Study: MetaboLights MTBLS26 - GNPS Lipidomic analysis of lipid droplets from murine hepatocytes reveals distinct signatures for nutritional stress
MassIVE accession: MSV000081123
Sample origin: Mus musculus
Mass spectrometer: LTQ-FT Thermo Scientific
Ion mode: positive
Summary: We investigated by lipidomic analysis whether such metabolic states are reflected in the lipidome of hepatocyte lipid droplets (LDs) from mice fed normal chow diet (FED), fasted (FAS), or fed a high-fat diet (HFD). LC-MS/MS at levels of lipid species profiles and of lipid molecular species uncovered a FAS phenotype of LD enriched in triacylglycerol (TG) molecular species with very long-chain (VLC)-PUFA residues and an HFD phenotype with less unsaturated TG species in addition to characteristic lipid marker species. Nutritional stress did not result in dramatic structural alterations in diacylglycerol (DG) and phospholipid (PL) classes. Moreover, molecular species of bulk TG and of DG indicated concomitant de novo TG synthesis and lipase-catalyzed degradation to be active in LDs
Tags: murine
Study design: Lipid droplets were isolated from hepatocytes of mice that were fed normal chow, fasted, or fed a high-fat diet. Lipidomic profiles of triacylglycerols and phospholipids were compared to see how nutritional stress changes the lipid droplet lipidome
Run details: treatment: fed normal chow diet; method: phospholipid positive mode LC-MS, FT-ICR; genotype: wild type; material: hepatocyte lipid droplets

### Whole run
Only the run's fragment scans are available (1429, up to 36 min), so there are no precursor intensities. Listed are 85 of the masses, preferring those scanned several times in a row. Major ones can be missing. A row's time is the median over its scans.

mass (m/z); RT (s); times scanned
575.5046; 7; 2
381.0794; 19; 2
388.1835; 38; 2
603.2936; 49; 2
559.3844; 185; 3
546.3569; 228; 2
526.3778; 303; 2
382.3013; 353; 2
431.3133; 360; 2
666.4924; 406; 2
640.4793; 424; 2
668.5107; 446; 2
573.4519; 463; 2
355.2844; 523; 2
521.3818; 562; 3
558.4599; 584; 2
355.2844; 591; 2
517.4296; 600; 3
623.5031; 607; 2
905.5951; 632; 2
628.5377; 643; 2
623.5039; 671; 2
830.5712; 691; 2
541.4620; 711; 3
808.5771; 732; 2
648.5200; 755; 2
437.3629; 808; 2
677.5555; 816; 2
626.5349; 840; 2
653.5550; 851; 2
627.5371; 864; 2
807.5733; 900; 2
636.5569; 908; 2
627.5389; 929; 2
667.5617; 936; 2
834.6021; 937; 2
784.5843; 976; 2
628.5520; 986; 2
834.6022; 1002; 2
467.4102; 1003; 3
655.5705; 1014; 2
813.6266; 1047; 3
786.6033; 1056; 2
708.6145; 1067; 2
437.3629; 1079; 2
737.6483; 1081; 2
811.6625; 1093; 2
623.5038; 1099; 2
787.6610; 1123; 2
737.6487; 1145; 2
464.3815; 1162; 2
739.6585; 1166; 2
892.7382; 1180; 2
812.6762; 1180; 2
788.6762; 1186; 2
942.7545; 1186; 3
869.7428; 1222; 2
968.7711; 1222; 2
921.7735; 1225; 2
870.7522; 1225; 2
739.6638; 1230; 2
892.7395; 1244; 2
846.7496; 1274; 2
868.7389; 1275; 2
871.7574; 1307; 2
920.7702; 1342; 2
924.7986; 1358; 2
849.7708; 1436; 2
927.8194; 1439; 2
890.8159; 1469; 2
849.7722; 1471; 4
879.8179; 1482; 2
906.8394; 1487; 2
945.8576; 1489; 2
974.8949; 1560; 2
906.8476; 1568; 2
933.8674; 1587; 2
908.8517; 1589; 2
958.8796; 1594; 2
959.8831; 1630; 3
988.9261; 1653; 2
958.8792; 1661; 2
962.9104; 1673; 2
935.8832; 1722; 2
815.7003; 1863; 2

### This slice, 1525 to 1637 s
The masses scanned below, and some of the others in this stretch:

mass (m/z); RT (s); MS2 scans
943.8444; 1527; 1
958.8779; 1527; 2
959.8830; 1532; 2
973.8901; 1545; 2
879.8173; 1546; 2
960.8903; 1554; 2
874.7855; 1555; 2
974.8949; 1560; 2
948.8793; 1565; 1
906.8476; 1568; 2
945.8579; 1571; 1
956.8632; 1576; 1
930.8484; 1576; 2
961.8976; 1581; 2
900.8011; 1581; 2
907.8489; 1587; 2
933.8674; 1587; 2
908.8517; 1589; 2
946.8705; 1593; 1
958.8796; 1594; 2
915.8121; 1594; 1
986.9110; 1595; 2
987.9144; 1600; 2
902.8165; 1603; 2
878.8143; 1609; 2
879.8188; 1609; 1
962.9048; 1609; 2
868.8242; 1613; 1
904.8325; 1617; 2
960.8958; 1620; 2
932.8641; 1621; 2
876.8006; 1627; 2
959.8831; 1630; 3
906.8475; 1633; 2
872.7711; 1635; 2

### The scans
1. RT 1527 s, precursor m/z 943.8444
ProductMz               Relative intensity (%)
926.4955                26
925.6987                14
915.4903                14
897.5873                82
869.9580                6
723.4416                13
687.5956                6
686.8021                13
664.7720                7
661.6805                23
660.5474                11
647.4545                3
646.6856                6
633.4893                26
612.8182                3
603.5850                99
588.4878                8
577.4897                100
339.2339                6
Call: Ion formula probably C59H111N2O6+. Another ion of the same compound would help confirm this. Estimated probability 0.67.
Peak formulas, by exact mass:
339.2339: C23H31O2+
577.4897: C35H65N2O4+
603.5850: C39H75N2O2+
633.4893: C37H65N2O6+
646.6856: C44H88NO+
661.6805: C45H89O2+
687.5956: C44H79O5+

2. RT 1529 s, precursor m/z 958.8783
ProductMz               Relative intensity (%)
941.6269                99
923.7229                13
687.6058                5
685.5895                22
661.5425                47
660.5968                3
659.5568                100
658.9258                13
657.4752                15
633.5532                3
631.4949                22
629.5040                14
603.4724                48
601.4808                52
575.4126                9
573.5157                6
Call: Ion formula probably C61H116NO6+. This scan alone may not settle the call. Much of the strong signal is not assigned to this ion.

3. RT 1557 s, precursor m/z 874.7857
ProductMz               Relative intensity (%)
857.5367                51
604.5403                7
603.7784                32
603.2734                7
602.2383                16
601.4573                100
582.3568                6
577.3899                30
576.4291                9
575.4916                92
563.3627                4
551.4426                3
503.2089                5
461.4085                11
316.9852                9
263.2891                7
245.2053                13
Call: Ion formula probably C55H104NO6+. This scan alone may not settle the call. Much of the strong signal is not assigned to this ion.

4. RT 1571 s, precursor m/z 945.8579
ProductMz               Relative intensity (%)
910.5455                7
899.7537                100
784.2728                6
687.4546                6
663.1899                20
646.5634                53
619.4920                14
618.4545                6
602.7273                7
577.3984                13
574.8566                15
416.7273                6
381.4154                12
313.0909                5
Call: Ion formula probably C59H113N2O6+. Another ion of the same compound would help confirm this. Much of the strong signal is not assigned to this ion.

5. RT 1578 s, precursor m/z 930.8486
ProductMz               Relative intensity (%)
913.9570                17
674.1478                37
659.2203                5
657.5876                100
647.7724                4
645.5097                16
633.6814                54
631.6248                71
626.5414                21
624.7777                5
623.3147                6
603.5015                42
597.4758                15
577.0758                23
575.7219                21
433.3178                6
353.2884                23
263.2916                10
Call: The ion is C59H112NO6+. Estimated probability 1.00.
Peak formulas, by exact mass:
603.5015: C38H67O5+
626.5414: C37H72NO6+

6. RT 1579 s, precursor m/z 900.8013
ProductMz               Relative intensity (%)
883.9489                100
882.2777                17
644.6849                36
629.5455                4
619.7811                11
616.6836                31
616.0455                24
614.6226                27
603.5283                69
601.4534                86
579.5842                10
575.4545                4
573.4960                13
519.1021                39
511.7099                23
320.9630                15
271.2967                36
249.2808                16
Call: The ion is C57H106NO6+. Much of the strong signal is not assigned to this ion.

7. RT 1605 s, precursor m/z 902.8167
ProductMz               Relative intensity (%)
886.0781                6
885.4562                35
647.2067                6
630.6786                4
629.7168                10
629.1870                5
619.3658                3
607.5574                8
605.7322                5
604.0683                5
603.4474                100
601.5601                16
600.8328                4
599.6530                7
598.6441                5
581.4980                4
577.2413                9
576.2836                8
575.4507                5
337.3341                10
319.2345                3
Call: Ion formula probably C57H108NO6+. Much of the strong signal is not assigned to this ion.

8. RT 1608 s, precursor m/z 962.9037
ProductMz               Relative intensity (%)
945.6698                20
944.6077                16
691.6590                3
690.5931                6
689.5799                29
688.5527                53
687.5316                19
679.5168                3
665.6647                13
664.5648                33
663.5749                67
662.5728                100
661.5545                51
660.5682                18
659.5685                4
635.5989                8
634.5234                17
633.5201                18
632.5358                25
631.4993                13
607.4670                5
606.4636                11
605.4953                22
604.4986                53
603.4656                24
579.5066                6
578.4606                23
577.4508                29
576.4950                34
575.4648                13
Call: Ion formula probably C61H120NO6+. This scan alone may not settle the call. Much of the strong signal is not assigned to this ion.

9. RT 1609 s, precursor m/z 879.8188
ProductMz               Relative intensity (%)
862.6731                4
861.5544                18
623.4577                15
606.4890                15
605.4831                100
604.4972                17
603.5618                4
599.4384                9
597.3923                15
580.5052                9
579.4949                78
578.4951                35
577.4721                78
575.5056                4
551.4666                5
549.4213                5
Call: Ion formula probably C55H108NO6+. What was isolated is the M+1 isotope of that ion.

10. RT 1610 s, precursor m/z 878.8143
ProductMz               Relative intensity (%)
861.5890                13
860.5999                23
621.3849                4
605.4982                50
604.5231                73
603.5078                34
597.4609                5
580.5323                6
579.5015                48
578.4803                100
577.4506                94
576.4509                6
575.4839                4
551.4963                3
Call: Ion formula probably C55H108NO6+. Much of the strong signal is not assigned to this ion.

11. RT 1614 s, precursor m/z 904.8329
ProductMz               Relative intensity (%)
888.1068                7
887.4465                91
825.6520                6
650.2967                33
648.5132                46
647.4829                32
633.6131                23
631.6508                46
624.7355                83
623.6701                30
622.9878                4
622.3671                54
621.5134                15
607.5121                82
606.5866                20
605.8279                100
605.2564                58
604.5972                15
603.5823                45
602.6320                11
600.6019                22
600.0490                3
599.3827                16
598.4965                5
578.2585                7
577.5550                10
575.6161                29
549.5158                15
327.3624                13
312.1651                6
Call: Ion formula probably C57H110NO6+.

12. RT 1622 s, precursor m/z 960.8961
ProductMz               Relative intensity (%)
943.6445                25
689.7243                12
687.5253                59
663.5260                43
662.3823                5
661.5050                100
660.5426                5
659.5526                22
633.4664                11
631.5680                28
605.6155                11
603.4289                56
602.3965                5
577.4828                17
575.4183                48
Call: Ion formula probably C61H118NO6+. Much of the strong signal is not assigned to this ion.

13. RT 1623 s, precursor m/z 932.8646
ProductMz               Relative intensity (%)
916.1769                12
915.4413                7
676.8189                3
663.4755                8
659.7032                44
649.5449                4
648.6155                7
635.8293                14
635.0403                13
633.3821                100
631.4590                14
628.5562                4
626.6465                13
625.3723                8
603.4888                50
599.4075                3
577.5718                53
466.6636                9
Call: Ion formula probably C59H114NO6+. Much of the strong signal is not assigned to this ion.

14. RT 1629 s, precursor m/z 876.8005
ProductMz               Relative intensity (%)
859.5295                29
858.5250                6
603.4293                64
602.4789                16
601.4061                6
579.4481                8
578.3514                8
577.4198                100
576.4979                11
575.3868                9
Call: Ion formula probably C55H106NO6+. This scan alone may not settle the call. Much of the strong signal is not assigned to this ion.

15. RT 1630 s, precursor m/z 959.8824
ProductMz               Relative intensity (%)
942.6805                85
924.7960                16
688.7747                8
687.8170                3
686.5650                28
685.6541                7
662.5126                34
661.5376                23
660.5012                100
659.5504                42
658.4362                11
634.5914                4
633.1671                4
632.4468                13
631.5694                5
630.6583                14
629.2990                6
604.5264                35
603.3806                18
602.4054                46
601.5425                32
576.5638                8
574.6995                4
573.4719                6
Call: Ion formula probably C61H116NO6+. What was isolated is the M+1 isotope of that ion.

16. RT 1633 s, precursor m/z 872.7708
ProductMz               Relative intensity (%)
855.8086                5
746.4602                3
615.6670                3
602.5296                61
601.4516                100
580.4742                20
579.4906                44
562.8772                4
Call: Ion formula probably C55H102NO6+. Estimated probability 0.74.

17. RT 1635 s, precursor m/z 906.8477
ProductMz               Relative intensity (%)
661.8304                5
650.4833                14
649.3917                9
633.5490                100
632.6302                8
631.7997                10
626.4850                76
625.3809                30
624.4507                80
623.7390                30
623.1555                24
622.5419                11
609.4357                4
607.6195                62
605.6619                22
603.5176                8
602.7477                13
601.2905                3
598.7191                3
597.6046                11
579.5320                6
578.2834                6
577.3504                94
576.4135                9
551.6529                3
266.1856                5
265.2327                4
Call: Ion formula probably C57H112NO6+. Much of the strong signal is not assigned to this ion.

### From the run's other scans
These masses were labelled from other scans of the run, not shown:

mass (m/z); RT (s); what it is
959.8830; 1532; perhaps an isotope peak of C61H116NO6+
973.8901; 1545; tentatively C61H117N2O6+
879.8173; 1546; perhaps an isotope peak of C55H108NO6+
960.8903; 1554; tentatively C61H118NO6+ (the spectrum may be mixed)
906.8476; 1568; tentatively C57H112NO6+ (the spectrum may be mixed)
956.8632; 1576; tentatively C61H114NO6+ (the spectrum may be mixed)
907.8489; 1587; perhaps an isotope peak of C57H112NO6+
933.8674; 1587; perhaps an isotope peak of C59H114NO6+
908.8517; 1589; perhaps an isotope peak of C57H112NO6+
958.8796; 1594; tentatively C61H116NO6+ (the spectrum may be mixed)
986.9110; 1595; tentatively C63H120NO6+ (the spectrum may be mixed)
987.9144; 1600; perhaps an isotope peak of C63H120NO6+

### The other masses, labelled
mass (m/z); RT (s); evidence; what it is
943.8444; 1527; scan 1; tentatively C59H111N2O6+
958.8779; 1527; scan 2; tentatively C61H116NO6+ (the spectrum may be mixed)
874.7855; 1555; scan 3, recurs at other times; tentatively C55H104NO6+ (the spectrum may be mixed) (perhaps background, or a peak's tail)
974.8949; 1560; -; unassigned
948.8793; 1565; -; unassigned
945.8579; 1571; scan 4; tentatively C59H113N2O6+ (the spectrum may be mixed)
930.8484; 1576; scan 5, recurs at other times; C59H112NO6+ (perhaps background, or a peak's tail)
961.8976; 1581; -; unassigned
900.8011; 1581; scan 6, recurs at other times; probably C57H106NO6+ (the spectrum may be mixed) (perhaps background, or a peak's tail)
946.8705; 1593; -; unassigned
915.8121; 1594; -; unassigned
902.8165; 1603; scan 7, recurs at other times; tentatively C57H108NO6+ (the spectrum may be mixed) (perhaps background, or a peak's tail)
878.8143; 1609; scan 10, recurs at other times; tentatively C55H108NO6+ (the spectrum may be mixed) (perhaps background, or a peak's tail)
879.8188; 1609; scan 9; perhaps an isotope peak of C55H108NO6+
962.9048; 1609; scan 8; tentatively C61H120NO6+ (the spectrum may be mixed)
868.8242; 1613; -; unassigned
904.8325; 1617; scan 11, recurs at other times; tentatively C57H110NO6+ (perhaps background, or a peak's tail)
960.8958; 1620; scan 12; tentatively C61H118NO6+ (the spectrum may be mixed)
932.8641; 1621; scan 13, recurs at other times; tentatively C59H114NO6+ (the spectrum may be mixed) (perhaps background, or a peak's tail)
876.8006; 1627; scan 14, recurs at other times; tentatively C55H106NO6+ (the spectrum may be mixed) (perhaps background, or a peak's tail)
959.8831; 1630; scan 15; perhaps an isotope peak of C61H116NO6+
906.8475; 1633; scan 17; tentatively C57H112NO6+ (the spectrum may be mixed)
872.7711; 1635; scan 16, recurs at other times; tentatively C55H102NO6+ (perhaps background, or a peak's tail)